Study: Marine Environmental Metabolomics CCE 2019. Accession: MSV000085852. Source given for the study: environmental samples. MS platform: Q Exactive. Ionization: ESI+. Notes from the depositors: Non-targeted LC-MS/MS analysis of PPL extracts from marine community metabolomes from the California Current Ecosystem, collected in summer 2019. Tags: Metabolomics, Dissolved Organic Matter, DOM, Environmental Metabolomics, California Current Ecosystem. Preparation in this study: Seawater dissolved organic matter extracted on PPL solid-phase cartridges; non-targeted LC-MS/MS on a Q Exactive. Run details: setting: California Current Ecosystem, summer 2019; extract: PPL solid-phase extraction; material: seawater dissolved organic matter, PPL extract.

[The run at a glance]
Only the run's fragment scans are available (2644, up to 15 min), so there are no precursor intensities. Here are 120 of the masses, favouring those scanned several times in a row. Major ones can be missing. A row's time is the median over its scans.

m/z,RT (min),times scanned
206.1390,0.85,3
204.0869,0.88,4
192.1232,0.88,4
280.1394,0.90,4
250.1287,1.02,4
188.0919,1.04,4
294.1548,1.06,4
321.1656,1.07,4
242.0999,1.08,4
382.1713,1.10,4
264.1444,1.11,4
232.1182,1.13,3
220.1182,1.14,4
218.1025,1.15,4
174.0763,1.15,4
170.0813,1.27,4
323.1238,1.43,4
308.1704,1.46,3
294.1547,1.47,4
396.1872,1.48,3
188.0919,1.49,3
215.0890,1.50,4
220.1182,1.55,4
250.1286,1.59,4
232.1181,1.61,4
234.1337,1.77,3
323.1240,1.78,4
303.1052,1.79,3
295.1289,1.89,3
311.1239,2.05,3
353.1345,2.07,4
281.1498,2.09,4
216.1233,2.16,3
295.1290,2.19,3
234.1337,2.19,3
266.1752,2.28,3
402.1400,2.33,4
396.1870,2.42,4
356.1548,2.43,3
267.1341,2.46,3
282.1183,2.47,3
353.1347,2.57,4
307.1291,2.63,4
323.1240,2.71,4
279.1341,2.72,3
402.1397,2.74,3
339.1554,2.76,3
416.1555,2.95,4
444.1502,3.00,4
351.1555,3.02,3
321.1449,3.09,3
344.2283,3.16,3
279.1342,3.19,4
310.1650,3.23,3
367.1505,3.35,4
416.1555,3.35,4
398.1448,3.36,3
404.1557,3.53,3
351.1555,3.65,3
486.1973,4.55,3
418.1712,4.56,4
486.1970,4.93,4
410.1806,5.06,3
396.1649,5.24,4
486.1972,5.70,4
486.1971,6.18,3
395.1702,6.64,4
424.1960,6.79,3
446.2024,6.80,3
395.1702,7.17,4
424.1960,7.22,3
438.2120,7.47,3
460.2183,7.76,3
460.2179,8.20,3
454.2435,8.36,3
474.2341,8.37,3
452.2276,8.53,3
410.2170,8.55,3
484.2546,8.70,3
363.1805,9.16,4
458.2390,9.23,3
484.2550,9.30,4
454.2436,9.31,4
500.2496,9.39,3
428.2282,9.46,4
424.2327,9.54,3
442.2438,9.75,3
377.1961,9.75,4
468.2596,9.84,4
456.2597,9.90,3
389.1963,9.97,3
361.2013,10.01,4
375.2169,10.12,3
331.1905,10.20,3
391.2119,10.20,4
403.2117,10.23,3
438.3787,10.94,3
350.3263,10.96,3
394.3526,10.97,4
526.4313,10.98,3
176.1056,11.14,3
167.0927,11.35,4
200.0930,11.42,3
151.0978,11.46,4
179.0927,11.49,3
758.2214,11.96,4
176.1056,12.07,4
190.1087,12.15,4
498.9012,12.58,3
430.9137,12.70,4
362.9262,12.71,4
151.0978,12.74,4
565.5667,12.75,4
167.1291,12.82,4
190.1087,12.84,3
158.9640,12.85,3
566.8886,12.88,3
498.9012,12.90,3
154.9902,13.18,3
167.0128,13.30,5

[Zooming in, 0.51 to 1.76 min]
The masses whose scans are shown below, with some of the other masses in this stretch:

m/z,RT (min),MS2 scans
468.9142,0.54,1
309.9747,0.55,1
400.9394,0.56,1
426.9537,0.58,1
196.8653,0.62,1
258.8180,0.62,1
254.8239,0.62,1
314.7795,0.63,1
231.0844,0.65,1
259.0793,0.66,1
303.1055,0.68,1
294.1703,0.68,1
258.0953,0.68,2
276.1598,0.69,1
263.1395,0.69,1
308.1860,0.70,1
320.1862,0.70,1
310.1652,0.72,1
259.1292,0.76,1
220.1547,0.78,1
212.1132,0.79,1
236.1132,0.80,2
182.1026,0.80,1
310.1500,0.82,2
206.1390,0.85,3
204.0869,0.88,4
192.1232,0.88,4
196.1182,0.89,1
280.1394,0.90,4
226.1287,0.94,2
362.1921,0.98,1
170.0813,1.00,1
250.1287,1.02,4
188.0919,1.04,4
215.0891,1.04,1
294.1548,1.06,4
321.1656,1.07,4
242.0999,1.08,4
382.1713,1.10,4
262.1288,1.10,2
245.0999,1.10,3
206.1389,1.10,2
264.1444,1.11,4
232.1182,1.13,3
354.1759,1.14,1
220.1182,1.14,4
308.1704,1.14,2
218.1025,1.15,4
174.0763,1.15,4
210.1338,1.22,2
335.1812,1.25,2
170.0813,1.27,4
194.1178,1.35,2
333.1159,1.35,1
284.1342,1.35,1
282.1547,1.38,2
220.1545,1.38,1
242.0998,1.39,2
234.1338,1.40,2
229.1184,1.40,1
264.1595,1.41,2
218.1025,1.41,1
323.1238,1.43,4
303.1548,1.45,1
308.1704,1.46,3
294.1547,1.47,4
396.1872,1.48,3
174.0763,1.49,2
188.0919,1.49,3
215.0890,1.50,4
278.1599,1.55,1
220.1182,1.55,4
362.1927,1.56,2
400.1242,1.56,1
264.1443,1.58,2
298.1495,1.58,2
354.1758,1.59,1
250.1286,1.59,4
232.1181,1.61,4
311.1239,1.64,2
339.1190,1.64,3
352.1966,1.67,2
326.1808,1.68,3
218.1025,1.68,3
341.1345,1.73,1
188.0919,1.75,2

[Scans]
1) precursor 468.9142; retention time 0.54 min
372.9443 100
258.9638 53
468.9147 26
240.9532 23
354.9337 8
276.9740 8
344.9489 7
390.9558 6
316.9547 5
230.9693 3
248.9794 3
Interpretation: Likely inorganic or metal-containing ion. (p = 0.80)

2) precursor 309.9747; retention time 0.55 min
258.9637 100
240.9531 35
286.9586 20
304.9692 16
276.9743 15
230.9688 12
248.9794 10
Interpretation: Likely inorganic or metal-containing ion. (p = 0.80)

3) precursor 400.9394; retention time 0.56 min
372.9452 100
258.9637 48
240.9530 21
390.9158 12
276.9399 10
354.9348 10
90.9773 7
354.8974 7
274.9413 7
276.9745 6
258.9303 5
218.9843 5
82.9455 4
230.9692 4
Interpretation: Likely inorganic or metal-containing ion. (p = 0.80)

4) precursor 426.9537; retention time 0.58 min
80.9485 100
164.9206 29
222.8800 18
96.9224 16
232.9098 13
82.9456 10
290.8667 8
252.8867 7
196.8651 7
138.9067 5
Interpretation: Likely inorganic or metal-containing ion. (p = 0.80)

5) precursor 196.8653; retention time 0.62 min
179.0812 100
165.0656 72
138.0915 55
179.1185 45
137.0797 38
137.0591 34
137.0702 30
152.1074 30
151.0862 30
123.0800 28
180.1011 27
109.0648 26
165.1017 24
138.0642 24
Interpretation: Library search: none. No confident formula.

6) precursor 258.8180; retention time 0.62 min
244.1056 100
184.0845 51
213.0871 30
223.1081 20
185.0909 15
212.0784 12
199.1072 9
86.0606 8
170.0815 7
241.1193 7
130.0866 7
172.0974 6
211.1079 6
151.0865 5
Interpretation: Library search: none. No confident formula.

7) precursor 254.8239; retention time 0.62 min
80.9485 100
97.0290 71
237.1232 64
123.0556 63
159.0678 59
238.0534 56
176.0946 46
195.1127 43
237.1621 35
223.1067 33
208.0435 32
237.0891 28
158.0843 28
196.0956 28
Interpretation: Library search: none. No confident formula.

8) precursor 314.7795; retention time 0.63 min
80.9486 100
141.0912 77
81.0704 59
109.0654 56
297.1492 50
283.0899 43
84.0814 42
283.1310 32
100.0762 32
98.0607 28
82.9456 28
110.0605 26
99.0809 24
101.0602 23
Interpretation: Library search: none. No confident formula. By mass alone: 110.0605 C6H8NO+, 109.0654 C7H9O+, 101.0602 C5H9O2+, 100.0762 C5H10NO+, 99.0809 C6H11O+, 98.0607 C5H8NO+, 84.0814 C5H10N+, 81.0704 C6H9+. Commonly read as 84.0814 (lysine or pipecolate immonium), though other structures fit.

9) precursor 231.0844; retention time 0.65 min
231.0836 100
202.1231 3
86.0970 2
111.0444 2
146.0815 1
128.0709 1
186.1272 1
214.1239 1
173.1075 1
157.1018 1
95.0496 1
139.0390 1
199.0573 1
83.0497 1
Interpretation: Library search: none. No confident formula. By mass alone: 157.1018 C12H13+, 128.0709 C6H10NO2+, 95.0496 C6H7O+.

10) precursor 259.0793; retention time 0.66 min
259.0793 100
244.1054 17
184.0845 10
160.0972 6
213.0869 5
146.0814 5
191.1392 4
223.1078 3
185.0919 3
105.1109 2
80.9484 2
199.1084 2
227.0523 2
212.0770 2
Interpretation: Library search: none. No confident formula.

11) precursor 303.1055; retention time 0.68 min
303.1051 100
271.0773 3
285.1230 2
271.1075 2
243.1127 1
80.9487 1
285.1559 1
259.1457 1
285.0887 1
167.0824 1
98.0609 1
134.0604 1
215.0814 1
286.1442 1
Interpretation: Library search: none. No confident formula. By mass alone: 167.0824 C8H11N2O2+, 98.0609 C5H8NO+.

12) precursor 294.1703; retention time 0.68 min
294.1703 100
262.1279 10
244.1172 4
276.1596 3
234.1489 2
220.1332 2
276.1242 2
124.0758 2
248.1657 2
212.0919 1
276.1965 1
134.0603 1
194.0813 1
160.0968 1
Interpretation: Ion formula probably C16H24NO4+. (p = 0.54).
Annotated peaks:
m/z 124.0758 C7H10NO+
m/z 134.0603 C8H8NO+
m/z 160.0968 C7H14NO3+
m/z 194.0813 C10H12NO3+
m/z 212.0919 C10H14NO4+ (loss of C6H10)
m/z 220.1332 C13H18NO2+ (loss of C3H6O2)
m/z 234.1489 C14H20NO2+ (loss of C2H4O2)
m/z 248.1657 C15H22NO2+ (loss of CH2O2)
m/z 276.1596 C16H22NO3+ (loss of H2O)
m/z 294.1703 C16H24NO4+ precursor

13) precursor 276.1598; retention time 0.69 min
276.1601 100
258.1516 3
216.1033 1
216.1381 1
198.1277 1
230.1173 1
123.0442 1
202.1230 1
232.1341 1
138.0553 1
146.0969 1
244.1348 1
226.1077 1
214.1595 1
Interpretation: Ion formula C16H22NO3+; adduct and structure open. (p = 0.98).
Annotated peaks:
m/z 123.0442 C7H7O2+
m/z 138.0553 C7H8NO2+
m/z 146.0969 C10H12N+
m/z 198.1277 C14H16N+ (loss of C2H6O3)
m/z 202.1230 C13H16NO+ (loss of C3H6O2)
m/z 214.1595 C15H20N+ (loss of CH2O3)
m/z 216.1033 C13H14NO2+ (loss of C3H8O)
m/z 232.1341 C14H18NO2+ (loss of C2H4O)
m/z 244.1348 C15H18NO2+ (loss of CH4O)
m/z 276.1601 C16H22NO3+ precursor

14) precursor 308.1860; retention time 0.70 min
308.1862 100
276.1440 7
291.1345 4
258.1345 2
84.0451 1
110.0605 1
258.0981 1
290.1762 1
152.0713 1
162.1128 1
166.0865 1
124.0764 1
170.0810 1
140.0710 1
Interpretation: Ion formula probably C17H26NO4+. This scan alone may not settle the call. (p = 0.81).
Annotated peaks:
m/z 84.0451 C4H6NO+
m/z 110.0605 C6H8NO+
m/z 124.0764 C7H10NO+
m/z 140.0710 C7H10NO2+
m/z 152.0713 C8H10NO2+
m/z 162.1128 C7H16NO3+
m/z 166.0865 C9H12NO2+
m/z 170.0810 C8H12NO3+
m/z 290.1762 C17H24NO3+ (loss of H2O)
m/z 308.1862 C17H26NO4+ precursor

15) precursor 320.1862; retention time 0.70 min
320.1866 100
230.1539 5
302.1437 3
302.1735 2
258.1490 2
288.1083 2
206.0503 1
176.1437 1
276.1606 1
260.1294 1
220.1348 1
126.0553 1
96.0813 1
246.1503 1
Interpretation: Ion formula probably C18H26NO4+. (p = 0.67).
Annotated peaks:
m/z 96.0813 C6H10N+
m/z 126.0553 C6H8NO2+
m/z 176.1437 C12H18N+
m/z 220.1348 C13H18NO2+
m/z 230.1539 C15H20NO+ (loss of C3H6O3)
m/z 246.1503 C15H20NO2+ (loss of C3H6O2)
m/z 258.1490 C16H20NO2+ (loss of C2H6O2)
m/z 260.1294 C15H18NO3+ (loss of C3H8O)
m/z 276.1606 C16H22NO3+ (loss of C2H4O)
m/z 320.1866 C18H26NO4+ precursor

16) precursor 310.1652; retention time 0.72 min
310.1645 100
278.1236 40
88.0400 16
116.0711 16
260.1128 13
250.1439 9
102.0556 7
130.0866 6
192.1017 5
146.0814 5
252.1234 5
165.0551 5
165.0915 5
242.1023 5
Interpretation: Ion formula C16H24NO5+; adduct and structure open. This scan alone may not settle the call. (p = 0.95).
Annotated peaks:
m/z 88.0400 C3H6NO2+
m/z 102.0556 C4H8NO2+
m/z 116.0711 C5H10NO2+
m/z 130.0866 C6H12NO2+
m/z 146.0814 C6H12NO3+
m/z 165.0551 C9H9O3+
m/z 165.0915 C10H13O2+
m/z 192.1017 C11H14NO2+
m/z 242.1023 C11H16NO5+ (loss of C5H8)
m/z 250.1439 C14H20NO3+ (loss of C2H4O2)
m/z 252.1234 C13H18NO4+ (loss of C3H6O)
m/z 310.1645 C16H24NO5+ precursor

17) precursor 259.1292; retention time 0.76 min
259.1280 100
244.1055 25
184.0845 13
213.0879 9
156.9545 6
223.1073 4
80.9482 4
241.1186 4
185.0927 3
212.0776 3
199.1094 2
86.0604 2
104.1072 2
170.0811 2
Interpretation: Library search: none. Formula candidates: C11H19N2O5+, score 0.88. Top candidate: [M+H]+ of C11H18N2O5. If C11H19N2O5+: fragments: 241.1186 C11H17N2O4+, 213.0879 C9H13N2O4+, 199.1094 C9H15N2O3+, 185.0927 C8H13N2O3+, 170.0811 C8H12NO3+, 104.1072 C5H14NO+, 86.0604 C4H8NO+. Neutral losses: H2O to 241.1186, C2H6O to 213.0879.

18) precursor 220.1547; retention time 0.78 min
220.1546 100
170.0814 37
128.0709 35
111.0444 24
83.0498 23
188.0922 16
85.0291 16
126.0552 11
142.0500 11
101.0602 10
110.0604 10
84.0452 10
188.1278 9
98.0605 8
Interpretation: Ion C10H22NO4+, likely [M+H]+ of C10H21NO4; structure open.

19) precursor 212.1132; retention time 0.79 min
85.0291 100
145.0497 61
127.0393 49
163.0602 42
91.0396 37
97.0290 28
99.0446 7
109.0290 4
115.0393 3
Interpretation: Tentatively Methyl beta-galactoside, COC1OC(CO)C(O)C(O)C1O or a related isomer (C7H14O6, [M+NH4]+). (p = 0.51). Likely class: Organooxygen compounds.
Annotated peaks:
m/z 85.0291 C4H5O2+
m/z 91.0396 C3H7O3+
m/z 97.0290 C5H5O2+
m/z 99.0446 C5H7O2+
m/z 109.0290 C6H5O2+
m/z 127.0393 C6H7O3+
m/z 145.0497 C6H9O4+
m/z 163.0602 C6H11O5+

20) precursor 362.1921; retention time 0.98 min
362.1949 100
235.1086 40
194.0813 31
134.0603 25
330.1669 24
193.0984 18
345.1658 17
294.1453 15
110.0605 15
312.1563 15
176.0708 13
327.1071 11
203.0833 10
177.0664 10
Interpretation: Ion formula C15H28N3O7+; adduct and structure open. (p = 0.97).
Annotated peaks:
m/z 110.0605 C6H8NO+
m/z 134.0603 C8H8NO+
m/z 176.0708 C10H10NO2+
m/z 177.0664 C9H9N2O2+
m/z 193.0984 C10H13N2O2+
m/z 194.0813 C10H12NO3+
m/z 235.1086 C12H15N2O3+
m/z 294.1453 C14H20N3O4+
m/z 312.1563 C14H22N3O5+
m/z 330.1669 C14H24N3O6+ (loss of CH4O)
m/z 345.1658 C15H25N2O7+ (loss of NH3)
m/z 362.1949 C15H28N3O7+ precursor

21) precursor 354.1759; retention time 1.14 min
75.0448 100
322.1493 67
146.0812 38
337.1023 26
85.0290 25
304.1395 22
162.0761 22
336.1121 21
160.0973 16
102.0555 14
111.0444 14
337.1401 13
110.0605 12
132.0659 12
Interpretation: Ion C14H28NO9+, likely [M+H]+ of C14H27NO9; structure open. (p = 0.97). Likely class: Organooxygen compounds.
Annotated peaks:
m/z 75.0448 C3H7O2+
m/z 85.0290 C4H5O2+
m/z 102.0555 C4H8NO2+
m/z 110.0605 C6H8NO+
m/z 111.0444 C6H7O2+
m/z 132.0659 C5H10NO3+
m/z 146.0812 C6H12NO3+
m/z 160.0973 C7H14NO3+
m/z 162.0761 C6H12NO4+
m/z 304.1395 C13H22NO7+

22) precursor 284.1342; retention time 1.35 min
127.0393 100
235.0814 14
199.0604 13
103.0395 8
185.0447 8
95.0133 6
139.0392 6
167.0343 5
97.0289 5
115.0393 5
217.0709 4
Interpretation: Ion C10H22NO8+, likely [M+NH4]+ of C10H18O8; structure open. (p = 0.99). Likely class: Organooxygen compounds.
Annotated peaks:
m/z 95.0133 C5H3O2+
m/z 97.0289 C5H5O2+
m/z 103.0395 C4H7O3+
m/z 115.0393 C5H7O3+
m/z 127.0393 C6H7O3+
m/z 139.0392 C7H7O3+
m/z 167.0343 C8H7O4+
m/z 185.0447 C8H9O5+
m/z 199.0604 C9H11O5+
m/z 217.0709 C9H13O6+
m/z 235.0814 C9H15O7+
Candidates for C10H18O8 [M+NH4]+, with the chance of each:
COC(=O)C1(OC)CC(O)C(O)C(C(O)CO)O1 (in silico) 16%
COC1(C(=O)O)CC(O)CC(C(O)C(O)CO)O1 4%
something else 80%

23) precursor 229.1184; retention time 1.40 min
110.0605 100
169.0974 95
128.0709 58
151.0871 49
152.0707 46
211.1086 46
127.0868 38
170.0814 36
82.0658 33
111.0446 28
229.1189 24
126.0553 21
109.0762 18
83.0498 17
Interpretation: Ion formula C10H17N2O4+; adduct and structure open. (p = 1.00).
Annotated peaks:
m/z 82.0658 C5H8N+
m/z 83.0498 C5H7O+
m/z 109.0762 C6H9N2+
m/z 110.0605 C6H8NO+
m/z 111.0446 C6H7O2+
m/z 126.0553 C6H8NO2+
m/z 127.0868 C6H11N2O+
m/z 128.0709 C6H10NO2+
m/z 151.0871 C8H11N2O+ (loss of C2H6O3)
m/z 152.0707 C8H10NO2+ (loss of C2H7NO2)
m/z 169.0974 C8H13N2O2+ (loss of C2H4O2)
m/z 170.0814 C8H12NO3+ (loss of C2H5NO)
m/z 211.1086 C10H15N2O3+ (loss of H2O)
m/z 229.1189 C10H17N2O4+ precursor
Candidates for C10H18N2O5 [M+H-H2O]+, with the chance of each:
CC(=O)NC1C(O)OC(C)C(O)C1NC(C)=O 5%
2,4-diacetamido-2,4,6-trideoxy-altrose, CC(=O)NC1C(C)OC(O)C(NC(C)=O)C1O 5%
something else 90%

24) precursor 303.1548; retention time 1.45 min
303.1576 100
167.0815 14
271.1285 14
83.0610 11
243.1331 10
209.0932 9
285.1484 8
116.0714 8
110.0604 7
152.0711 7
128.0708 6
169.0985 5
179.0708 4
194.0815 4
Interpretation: Ion formula probably C13H23N2O6+. (p = 0.52).
Annotated peaks:
m/z 83.0610 C4H7N2+
m/z 110.0604 C6H8NO+
m/z 116.0714 C5H10NO2+
m/z 128.0708 C6H10NO2+
m/z 152.0711 C8H10NO2+
m/z 167.0815 C8H11N2O2+
m/z 169.0985 C8H13N2O2+
m/z 179.0708 C10H11O3+
m/z 194.0815 C10H12NO3+
m/z 209.0932 C10H13N2O3+
m/z 303.1576 C13H23N2O6+ precursor

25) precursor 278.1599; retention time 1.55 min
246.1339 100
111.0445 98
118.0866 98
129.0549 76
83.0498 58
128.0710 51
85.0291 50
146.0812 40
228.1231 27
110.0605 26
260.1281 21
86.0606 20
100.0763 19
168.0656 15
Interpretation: Level 3: CAR 5:0;O2 | C12H23NO6 | [M+H]+. The places of the oxygens and of any double bond are not determined.
Annotated peaks:
m/z 83.0498 C5H7O+
m/z 85.0291 C4H5O2+
m/z 86.0606 C4H8NO+
m/z 100.0763 C5H10NO+
m/z 110.0605 C6H8NO+
m/z 111.0445 C6H7O2+
m/z 118.0866 C5H12NO2+
m/z 128.0710 C6H10NO2+
m/z 129.0549 C6H9O3+
m/z 146.0812 C6H12NO3+
m/z 228.1231 C11H18NO4+
m/z 246.1339 C11H20NO5+ (loss of CH4O)

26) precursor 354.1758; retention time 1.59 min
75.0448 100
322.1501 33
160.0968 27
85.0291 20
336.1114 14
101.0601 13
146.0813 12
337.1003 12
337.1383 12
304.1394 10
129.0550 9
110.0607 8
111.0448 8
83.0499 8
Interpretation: Ion C14H28NO9+, likely [M+H]+ of C14H27NO9; structure open. (p = 0.98). Likely class: Organooxygen compounds.
Annotated peaks:
m/z 75.0448 C3H7O2+
m/z 83.0499 C5H7O+
m/z 85.0291 C4H5O2+
m/z 101.0601 C5H9O2+
m/z 110.0607 C6H8NO+
m/z 111.0448 C6H7O2+
m/z 129.0550 C6H9O3+
m/z 146.0813 C6H12NO3+
m/z 160.0968 C7H14NO3+
m/z 304.1394 C13H22NO7+
m/z 322.1501 C13H24NO8+ (loss of CH4O)

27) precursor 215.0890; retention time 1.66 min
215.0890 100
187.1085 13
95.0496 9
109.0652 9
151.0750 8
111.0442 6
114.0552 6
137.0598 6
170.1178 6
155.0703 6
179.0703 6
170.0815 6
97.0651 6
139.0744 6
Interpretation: Ion formula probably C8H16NaO5+. (p = 0.67).
Annotated peaks:
m/z 95.0496 C6H7O+
m/z 97.0651 C6H9O+
m/z 109.0652 C7H9O+
m/z 111.0442 C6H7O2+
m/z 137.0598 C8H9O2+
m/z 139.0744 C6H12NaO2+ (loss of C2H4O3)
m/z 155.0703 C8H11O3+
m/z 215.0890 C8H16NaO5+ precursor

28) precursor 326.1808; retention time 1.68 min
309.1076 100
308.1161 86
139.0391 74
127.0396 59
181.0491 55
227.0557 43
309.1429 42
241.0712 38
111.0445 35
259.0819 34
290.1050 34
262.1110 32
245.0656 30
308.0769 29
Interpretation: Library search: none. No confident formula. By mass alone: 127.0396 C6H7O3+, 111.0445 C6H7O2+.

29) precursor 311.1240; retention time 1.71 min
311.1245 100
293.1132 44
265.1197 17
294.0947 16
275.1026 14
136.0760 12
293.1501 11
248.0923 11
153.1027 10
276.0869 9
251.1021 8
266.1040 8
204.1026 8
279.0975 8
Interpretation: Ion C14H19N2O6+, likely [M+H]+ of C14H18N2O6; structure open. (p = 0.83).
Annotated peaks:
m/z 136.0760 C8H10NO+
m/z 153.1027 C8H13N2O+
m/z 204.1026 C12H14NO2+
m/z 248.0923 C13H14NO4+ (loss of CH5NO2)
m/z 265.1197 C13H17N2O4+ (loss of CH2O2)
m/z 266.1040 C13H16NO5+ (loss of CH3NO)
m/z 275.1026 C14H15N2O4+ (loss of 2 H2O)
m/z 276.0869 C14H14NO5+ (loss of H2O + NH3)
m/z 279.0975 C13H15N2O5+ (loss of CH4O)
m/z 293.1132 C14H17N2O5+ (loss of H2O)
m/z 311.1245 C14H19N2O6+ precursor

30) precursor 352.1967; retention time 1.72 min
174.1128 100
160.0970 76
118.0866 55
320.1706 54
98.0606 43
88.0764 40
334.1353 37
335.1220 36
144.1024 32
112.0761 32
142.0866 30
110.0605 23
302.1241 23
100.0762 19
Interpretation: Ion C15H30NO8+, likely [M+H]+ of C15H29NO8; structure open. (p = 0.74).
Annotated peaks:
m/z 88.0764 C4H10NO+
m/z 98.0606 C5H8NO+
m/z 100.0762 C5H10NO+
m/z 110.0605 C6H8NO+
m/z 112.0761 C6H10NO+
m/z 118.0866 C5H12NO2+
m/z 142.0866 C7H12NO2+
m/z 144.1024 C7H14NO2+
m/z 160.0970 C7H14NO3+
m/z 174.1128 C8H16NO3+
m/z 320.1706 C14H26NO7+ (loss of CH4O)

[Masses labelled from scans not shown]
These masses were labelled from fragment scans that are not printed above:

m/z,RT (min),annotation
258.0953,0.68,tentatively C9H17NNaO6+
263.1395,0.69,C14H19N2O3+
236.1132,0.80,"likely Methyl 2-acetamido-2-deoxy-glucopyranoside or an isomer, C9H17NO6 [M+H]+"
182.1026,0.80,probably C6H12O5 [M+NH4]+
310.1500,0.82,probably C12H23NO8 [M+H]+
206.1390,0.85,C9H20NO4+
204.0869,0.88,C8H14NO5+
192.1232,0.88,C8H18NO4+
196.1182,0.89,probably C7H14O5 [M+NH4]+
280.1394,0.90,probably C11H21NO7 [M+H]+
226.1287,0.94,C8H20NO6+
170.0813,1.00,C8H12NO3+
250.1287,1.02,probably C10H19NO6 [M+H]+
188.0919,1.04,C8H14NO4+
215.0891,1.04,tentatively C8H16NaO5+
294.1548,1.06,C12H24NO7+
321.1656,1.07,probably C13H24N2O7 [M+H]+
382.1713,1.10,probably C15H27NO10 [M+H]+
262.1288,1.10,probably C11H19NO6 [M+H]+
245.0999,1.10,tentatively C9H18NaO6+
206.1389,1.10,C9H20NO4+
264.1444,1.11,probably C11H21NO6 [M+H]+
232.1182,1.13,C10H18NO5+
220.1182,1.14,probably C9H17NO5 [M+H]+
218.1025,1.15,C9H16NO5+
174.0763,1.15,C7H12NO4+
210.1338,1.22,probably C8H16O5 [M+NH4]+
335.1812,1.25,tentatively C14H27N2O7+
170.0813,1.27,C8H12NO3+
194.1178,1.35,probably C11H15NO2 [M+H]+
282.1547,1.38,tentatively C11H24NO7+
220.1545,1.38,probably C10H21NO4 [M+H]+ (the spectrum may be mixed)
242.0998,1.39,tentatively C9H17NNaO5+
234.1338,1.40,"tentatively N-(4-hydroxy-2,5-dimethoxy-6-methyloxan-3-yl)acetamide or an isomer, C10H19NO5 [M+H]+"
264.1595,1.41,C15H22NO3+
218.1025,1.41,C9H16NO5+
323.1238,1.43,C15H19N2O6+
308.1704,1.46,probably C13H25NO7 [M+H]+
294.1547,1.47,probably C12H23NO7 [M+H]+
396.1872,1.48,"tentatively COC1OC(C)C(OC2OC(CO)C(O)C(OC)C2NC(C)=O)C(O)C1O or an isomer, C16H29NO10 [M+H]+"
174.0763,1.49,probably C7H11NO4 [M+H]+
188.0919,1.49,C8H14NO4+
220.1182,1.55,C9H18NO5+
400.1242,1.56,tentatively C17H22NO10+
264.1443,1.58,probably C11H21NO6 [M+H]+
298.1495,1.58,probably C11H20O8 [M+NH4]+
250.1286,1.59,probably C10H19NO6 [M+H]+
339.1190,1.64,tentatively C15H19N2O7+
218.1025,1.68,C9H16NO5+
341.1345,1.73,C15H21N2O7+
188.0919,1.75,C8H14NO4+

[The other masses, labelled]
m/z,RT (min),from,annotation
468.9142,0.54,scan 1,probably an inorganic or metal-containing ion
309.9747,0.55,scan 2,probably an inorganic or metal-containing ion
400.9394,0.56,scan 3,probably an inorganic or metal-containing ion
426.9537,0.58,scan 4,probably an inorganic or metal-containing ion
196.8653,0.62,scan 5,no label
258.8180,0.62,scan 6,no label
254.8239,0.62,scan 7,no label
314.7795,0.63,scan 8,no label
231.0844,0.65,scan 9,no label
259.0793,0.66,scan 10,no label
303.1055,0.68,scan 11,no label
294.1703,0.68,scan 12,tentatively C16H24NO4+
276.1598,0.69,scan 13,C16H22NO3+
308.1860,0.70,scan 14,tentatively C17H26NO4+
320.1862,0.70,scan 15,tentatively C18H26NO4+
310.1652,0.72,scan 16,probably C16H24NO5+
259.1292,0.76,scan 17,no label
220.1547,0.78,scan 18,probably C10H21NO4 [M+H]+
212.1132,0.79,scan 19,"tentatively Methyl beta-galactoside or an isomer, C7H14O6 [M+NH4]+"
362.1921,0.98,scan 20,C15H28N3O7+
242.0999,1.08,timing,probably [M+Na]+ of the molecule that gives 220.1182 (C9H17NO5)
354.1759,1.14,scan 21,probably C14H27NO9 [M+H]+
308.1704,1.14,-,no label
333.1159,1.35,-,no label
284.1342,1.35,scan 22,probably C10H18O8 [M+NH4]+
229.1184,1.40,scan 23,C10H17N2O4+
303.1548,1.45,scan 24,tentatively C13H23N2O6+
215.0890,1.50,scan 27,tentatively C8H16NaO5+
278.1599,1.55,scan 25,"CAR 5:0;O2, C12H23NO6 [M+H]+"
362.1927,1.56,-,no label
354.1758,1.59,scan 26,probably C14H27NO9 [M+H]+
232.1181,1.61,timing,probably [M+H-H2O]+ of the molecule that gives 250.1286 (C10H19NO6)
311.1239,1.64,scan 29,probably C14H18N2O6 [M+H]+
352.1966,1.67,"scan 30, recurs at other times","probably C15H29NO8 [M+H]+ (perhaps background, or a peak's tail)"
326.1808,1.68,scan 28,no label

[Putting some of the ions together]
- At 1.14 min, 2 masses probably come from one molecule, C9H17NO5: 220.1182 [M+H]+ and 242.0999 [M+Na]+.
- At 1.59 min, 2 masses probably come from one molecule, C10H19NO6: 250.1286 [M+H]+ and 232.1181 [M+H-H2O]+.